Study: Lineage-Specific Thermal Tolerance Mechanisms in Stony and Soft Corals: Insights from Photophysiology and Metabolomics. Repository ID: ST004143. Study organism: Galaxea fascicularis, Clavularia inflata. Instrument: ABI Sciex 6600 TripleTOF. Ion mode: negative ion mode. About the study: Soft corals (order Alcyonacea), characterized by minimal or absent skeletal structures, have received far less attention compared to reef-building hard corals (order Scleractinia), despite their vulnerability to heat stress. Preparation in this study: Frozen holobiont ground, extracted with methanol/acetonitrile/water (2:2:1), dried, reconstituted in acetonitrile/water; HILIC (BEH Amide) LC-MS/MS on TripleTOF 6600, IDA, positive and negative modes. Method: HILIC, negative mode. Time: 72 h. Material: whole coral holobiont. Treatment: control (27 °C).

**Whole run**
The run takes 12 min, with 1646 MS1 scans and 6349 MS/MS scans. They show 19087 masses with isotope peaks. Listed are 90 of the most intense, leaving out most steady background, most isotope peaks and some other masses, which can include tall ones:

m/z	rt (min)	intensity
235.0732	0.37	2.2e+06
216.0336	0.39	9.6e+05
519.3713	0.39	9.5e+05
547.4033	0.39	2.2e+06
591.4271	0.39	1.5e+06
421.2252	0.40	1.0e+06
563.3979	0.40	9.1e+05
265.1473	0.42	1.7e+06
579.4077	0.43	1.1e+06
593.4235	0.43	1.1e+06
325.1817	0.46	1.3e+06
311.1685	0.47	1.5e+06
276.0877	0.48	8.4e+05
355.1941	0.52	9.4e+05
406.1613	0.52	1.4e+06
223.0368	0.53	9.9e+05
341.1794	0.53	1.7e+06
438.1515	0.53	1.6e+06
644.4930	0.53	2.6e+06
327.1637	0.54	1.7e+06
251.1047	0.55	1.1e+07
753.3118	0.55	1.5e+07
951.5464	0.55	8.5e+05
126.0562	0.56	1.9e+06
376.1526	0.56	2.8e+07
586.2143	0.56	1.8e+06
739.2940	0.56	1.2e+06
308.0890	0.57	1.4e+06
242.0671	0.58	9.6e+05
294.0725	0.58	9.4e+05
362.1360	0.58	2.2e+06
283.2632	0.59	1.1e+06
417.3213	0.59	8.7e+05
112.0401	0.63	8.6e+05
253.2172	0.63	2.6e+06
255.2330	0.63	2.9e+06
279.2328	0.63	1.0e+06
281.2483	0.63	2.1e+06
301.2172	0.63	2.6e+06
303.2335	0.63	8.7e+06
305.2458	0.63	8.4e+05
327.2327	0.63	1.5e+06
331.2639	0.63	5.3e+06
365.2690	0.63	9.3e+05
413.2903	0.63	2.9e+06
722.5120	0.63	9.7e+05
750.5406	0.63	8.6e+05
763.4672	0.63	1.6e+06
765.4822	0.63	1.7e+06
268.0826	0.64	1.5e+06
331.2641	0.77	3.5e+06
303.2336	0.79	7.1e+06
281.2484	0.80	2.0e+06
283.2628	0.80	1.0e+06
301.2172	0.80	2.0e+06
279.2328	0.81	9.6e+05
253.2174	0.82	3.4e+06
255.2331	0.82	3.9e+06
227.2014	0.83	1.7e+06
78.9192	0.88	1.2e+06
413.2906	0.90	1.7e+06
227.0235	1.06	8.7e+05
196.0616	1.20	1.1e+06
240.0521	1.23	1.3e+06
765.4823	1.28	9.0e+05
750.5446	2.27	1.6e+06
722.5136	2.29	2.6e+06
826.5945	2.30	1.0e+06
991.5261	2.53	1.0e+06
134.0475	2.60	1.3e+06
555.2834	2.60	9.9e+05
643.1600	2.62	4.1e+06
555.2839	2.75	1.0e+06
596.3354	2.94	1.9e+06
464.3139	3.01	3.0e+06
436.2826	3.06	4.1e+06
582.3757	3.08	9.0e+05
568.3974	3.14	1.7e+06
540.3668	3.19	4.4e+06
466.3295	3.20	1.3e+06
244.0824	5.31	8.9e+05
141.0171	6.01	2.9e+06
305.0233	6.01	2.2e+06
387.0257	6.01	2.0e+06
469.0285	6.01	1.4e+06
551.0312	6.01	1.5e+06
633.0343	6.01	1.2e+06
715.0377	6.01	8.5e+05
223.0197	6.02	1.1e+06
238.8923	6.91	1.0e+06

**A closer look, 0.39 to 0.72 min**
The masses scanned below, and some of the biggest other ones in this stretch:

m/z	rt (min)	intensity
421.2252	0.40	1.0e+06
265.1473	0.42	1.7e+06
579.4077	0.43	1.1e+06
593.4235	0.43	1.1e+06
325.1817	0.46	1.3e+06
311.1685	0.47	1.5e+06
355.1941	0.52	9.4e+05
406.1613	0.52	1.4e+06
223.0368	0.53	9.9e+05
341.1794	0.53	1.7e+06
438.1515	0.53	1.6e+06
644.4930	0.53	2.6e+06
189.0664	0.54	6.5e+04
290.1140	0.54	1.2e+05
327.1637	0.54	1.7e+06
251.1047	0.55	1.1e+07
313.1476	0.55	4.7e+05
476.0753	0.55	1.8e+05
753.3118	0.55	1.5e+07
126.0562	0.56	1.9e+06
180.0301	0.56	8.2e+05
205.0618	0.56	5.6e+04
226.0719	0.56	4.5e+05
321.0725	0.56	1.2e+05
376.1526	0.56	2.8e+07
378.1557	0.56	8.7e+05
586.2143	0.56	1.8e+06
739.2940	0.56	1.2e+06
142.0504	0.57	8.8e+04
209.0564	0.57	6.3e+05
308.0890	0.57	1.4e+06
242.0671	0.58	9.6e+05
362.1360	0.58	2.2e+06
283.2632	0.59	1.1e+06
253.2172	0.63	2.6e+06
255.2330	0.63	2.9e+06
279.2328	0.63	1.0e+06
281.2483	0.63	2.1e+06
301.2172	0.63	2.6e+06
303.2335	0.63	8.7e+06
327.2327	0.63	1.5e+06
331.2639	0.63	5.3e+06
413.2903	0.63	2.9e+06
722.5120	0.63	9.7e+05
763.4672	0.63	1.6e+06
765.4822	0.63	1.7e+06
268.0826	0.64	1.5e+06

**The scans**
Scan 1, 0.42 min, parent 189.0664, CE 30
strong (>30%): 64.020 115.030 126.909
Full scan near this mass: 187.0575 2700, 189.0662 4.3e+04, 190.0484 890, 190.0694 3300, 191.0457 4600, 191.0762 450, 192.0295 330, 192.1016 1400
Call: Tentative composition C10H9N2O2-. This scan alone may not settle the call. (p = 0.77).
Annotated peaks: 64.020 C4H2N-

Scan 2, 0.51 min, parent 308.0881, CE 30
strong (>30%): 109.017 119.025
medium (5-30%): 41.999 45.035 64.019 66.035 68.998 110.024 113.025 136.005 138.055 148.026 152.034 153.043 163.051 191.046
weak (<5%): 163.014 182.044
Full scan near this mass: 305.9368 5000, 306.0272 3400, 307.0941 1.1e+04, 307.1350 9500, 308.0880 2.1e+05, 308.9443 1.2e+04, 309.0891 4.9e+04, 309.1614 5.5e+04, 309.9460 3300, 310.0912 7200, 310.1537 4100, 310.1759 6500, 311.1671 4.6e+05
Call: Ion C13H14N3O6-, likely [M-H]- of C13H15N3O6; structure open. (p = 0.91).
Annotated peaks: 41.999 CNO-; 45.035 C2H5O-; 64.019 C4H2N-; 66.035 C4H4N-; 68.998 C3HO2-; 110.024 C5H4NO2-; 113.025 C5H5O3-; 138.055 C7H8NO2-; 148.026 C4H6NO5-; 152.034 C7H6NO3-; 163.051 C8H7N2O2-; 191.046 C9H7N2O3-

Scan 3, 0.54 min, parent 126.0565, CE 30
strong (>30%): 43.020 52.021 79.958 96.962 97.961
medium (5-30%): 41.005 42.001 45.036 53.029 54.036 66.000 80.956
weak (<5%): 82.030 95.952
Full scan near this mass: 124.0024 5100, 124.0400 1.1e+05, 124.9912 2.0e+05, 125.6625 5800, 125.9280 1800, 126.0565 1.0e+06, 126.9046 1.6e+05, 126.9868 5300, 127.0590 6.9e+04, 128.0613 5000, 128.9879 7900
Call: Composition C6H8NO2-; not identified further. This scan alone may not settle the call. Some main peaks are unassigned, so the spectrum may be mixed.

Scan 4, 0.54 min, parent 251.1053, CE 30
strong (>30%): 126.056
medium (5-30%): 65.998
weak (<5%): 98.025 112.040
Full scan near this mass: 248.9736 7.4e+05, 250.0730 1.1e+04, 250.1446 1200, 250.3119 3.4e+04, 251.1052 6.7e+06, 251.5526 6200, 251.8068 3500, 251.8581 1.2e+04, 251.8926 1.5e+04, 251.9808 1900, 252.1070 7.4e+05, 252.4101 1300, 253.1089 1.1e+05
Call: Tentative composition C12H15N2O4-. (p = 0.51).
Annotated peaks: 65.998 C3NO-; 98.025 C4H4NO2-; 126.056 C6H8NO2-

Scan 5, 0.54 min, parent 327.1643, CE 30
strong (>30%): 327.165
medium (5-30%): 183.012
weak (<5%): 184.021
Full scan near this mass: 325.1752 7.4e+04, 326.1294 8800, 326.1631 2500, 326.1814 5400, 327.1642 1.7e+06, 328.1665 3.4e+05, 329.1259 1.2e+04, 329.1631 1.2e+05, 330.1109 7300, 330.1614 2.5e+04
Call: Ion C17H27O4S-, likely [M-H]- of C17H28O4S; structure open. (p = 0.99).
Annotated peaks: 183.012 C8H7O3S-; 327.165 C17H27O4S- (precursor)

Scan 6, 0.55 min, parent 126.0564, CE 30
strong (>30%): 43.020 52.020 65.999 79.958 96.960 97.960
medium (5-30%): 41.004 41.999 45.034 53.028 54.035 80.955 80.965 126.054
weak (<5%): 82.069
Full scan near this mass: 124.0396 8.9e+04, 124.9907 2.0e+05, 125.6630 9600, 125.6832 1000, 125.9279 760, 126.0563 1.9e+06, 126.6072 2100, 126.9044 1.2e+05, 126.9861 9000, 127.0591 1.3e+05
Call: Appears at about the same time as scan 4, whose fragments include this mass, so it may be a piece broken off in the ion source. Without that clue: Composition C6H8NO2-; not identified further. (p = 0.99).
Annotated peaks: 41.004 C2HO- (C4H7NO lost); 41.999 CNO- (C5H8O lost); 43.020 C2H3O- (C4H5NO lost); 45.034 C2H5O- (C4H3NO lost); 52.020 C3H2N- (C3H6O2 lost); 54.035 C3H4N- (C3H4O2 lost); 65.999 C3NO- (C3H8O lost); 126.054 C6H8NO2- (precursor)

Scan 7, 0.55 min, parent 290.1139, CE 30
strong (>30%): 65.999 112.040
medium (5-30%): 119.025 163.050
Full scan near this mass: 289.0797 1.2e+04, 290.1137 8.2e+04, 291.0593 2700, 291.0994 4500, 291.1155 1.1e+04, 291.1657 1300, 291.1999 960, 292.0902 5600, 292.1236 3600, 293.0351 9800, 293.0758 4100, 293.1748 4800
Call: Tentative composition C14H16N3O4-. (p = 0.77).
Annotated peaks: 65.999 C3NO-; 112.040 C5H6NO2-; 163.050 C8H7N2O2-

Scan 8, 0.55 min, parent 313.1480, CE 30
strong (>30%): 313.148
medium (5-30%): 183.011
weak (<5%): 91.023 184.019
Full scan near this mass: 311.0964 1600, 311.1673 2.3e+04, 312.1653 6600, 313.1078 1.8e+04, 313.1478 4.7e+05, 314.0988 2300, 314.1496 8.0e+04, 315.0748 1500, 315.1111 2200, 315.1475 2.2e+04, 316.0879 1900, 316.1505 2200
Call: Ion C16H25O4S-, likely [M-H]- of C16H26O4S; structure open. (p = 0.98). Likely class: Benzene and substituted derivatives.
Annotated peaks: 91.023 C3H7OS-; 183.011 C8H7O3S-; 313.148 C16H25O4S- (precursor)

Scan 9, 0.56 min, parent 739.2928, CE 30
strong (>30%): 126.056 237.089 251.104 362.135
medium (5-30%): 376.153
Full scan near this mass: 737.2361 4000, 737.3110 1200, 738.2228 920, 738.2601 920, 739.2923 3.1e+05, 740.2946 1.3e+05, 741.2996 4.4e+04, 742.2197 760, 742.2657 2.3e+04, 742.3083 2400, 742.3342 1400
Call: Formula candidates: C34H47N2O16-, score 0.15.

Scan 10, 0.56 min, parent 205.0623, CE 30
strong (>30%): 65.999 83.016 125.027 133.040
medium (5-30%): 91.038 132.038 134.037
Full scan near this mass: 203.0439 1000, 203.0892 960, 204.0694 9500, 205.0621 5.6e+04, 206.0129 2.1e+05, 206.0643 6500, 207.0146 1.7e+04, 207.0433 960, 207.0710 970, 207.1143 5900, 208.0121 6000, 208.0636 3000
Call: Formula candidates: C10H9N2O3-, score 0.82. Under C10H9N2O3-: assigned product ions: 133.040 C7H5N2O-, 65.999 C3NO-.

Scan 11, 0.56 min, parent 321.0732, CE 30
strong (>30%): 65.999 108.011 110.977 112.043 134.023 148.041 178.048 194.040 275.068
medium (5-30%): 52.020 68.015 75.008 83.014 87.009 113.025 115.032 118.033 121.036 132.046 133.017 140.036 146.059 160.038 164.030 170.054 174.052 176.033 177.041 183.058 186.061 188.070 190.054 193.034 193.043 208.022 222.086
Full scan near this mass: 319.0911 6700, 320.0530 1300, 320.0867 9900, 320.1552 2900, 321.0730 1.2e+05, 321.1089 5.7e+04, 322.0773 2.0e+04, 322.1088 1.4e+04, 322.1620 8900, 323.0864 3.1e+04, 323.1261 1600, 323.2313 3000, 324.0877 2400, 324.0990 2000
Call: Precursor loses CH2O2 to 275.068. By mass alone: 113.025 C5H5O3-, 87.009 C3H3O3-, 83.014 C4H3O2-, 75.008 C2H3O3-, 68.015 C3H2NO-, 52.020 C3H2N-.

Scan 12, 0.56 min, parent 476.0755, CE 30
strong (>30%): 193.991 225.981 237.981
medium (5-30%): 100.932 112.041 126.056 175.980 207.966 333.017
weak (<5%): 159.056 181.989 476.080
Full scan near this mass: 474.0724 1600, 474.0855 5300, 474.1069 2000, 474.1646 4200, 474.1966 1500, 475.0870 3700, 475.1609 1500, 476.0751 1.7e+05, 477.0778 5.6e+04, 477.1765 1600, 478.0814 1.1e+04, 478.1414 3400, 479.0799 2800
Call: By mass alone: 112.041 C5H6NO2-. Formula candidates: C20H18N3O9S-, score 0.11.

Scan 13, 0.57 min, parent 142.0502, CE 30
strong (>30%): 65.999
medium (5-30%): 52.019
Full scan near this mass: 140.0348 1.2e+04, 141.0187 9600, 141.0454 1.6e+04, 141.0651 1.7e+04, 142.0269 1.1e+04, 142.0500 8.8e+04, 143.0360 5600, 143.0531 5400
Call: Ion C6H8NO3-, likely [M-H]- of C6H9NO3; structure open. (p = 0.87).
Annotated peaks: 52.019 C3H2N- (C3H6O3 lost); 65.999 C3NO- (C3H8O2 lost)

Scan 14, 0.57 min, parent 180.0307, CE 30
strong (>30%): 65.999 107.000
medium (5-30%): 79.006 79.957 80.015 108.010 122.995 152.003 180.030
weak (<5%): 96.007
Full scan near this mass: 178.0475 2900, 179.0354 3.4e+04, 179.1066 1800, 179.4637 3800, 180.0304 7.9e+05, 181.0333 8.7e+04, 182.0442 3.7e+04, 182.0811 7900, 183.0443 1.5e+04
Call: Composition C8H6NO4-; not identified further. (p = 1.00).
Annotated peaks: 65.999 C3NO-; 80.015 C4H2NO-; 180.030 C8H6NO4- (precursor)

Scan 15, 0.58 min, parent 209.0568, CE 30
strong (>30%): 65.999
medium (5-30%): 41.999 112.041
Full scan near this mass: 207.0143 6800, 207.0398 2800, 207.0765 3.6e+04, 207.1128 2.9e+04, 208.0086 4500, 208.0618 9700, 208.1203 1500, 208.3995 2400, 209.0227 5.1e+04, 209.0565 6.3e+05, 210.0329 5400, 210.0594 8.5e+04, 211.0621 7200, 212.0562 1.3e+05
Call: Tentative composition C9H9N2O4-. (p = 0.70).
Annotated peaks: 41.999 CNO-; 65.999 C3NO-; 112.041 C5H6NO2- (C4H3NO2 lost)

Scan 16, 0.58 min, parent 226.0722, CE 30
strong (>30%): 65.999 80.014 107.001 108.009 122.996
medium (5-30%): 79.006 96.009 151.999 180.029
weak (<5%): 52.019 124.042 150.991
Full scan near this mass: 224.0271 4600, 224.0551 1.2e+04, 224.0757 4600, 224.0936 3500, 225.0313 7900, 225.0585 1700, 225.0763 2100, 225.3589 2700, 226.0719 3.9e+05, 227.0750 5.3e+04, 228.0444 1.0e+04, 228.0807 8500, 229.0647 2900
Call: Ion C10H12NO5-, likely [M-H]- of C10H13NO5; structure open. (p = 0.99).
Annotated peaks: 52.019 C3H2N-; 65.999 C3NO-; 80.014 C4H2NO-; 96.009 C4H2NO2-; 180.029 C8H6NO4- (C2H6O lost)
Chance of each structure for C10H13NO5 [M-H]-: diethyl 3-hydroxy-1H-pyrrole-2,5-dicarboxylate, CCOC(=O)c1cc(O)c(C(=O)OCC)[nH]1 0.09; diethyl 3-hydroxy-1H-pyrrole-2,4-dicarboxylate, CCOC(=O)c1c[nH]c(C(=O)OCC)c1O 0.06; something else 0.85

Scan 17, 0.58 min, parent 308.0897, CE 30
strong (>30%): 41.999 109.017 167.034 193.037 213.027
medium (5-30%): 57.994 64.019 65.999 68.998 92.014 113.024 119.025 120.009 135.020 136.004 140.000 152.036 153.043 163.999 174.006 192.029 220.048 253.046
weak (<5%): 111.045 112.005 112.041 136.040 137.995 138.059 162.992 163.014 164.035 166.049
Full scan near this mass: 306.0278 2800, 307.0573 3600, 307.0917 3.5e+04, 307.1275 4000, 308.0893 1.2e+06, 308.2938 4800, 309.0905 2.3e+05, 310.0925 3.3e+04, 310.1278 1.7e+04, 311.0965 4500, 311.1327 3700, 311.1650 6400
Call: Ion C13H14N3O6-, likely [M-H]- of C13H15N3O6; structure open. This scan alone may not settle the call. (p = 0.85).
Annotated peaks: 41.999 CNO-; 57.994 CNO2-; 64.019 C4H2N-; 65.999 C3NO-; 68.998 C3HO2-; 112.005 C4H2NO3-; 112.041 C5H6NO2-; 113.024 C5H5O3-; 136.040 C7H6NO2-; 152.036 C7H6NO3-; 164.035 C8H6NO3-; 167.034 C8H7O4-; 192.029 C9H6NO4-; 253.046 C10H9N2O6- (C3H5N lost)

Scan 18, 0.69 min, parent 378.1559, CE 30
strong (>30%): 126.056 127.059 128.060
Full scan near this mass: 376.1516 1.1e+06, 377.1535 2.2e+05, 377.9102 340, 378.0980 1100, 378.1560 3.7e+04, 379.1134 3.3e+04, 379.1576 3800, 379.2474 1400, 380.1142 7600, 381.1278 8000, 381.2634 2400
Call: Tentative composition C19H24NO7-. (p = 0.62).
Annotated peaks: 126.056 C6H8NO2-

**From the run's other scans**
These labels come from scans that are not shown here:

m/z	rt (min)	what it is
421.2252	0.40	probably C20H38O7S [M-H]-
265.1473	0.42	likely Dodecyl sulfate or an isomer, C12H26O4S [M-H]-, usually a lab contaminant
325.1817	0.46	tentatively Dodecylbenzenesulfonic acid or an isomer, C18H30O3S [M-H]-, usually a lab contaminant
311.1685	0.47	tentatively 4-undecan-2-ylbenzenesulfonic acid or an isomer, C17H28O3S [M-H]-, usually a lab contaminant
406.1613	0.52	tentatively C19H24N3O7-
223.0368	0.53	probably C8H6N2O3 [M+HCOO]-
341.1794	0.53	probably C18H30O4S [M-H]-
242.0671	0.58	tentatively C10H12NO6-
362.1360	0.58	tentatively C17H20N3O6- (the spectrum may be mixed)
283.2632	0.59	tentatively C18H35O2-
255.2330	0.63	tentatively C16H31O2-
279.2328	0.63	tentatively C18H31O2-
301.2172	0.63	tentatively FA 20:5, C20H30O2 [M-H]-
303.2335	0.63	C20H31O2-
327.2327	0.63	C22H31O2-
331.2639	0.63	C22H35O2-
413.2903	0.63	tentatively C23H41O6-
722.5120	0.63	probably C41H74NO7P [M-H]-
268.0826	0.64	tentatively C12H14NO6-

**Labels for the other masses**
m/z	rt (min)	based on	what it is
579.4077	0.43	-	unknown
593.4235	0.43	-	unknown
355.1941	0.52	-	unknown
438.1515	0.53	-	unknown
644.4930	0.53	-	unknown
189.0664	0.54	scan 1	tentatively C10H9N2O2-
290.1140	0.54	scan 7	tentatively C14H16N3O4-
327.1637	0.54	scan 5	probably C17H28O4S [M-H]-
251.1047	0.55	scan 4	tentatively C12H15N2O4-
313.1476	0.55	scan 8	probably C16H26O4S [M-H]-
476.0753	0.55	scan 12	unknown
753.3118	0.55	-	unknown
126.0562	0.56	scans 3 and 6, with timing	C6H8NO2-, probably an in-source fragment of the molecule that gives 251.1047 (tentatively C12H15N2O4-)
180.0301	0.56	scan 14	C8H6NO4-
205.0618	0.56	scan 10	unknown
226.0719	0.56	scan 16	probably C10H13NO5 [M-H]-
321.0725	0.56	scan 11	unknown
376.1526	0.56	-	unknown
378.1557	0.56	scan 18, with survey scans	probably an isotope peak of 376.1526, and not the ion that its scan alone suggests
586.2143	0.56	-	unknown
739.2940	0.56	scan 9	unknown
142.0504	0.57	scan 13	probably C6H9NO3 [M-H]-
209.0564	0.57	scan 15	tentatively C9H9N2O4-
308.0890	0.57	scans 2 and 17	probably C13H15N3O6 [M-H]-
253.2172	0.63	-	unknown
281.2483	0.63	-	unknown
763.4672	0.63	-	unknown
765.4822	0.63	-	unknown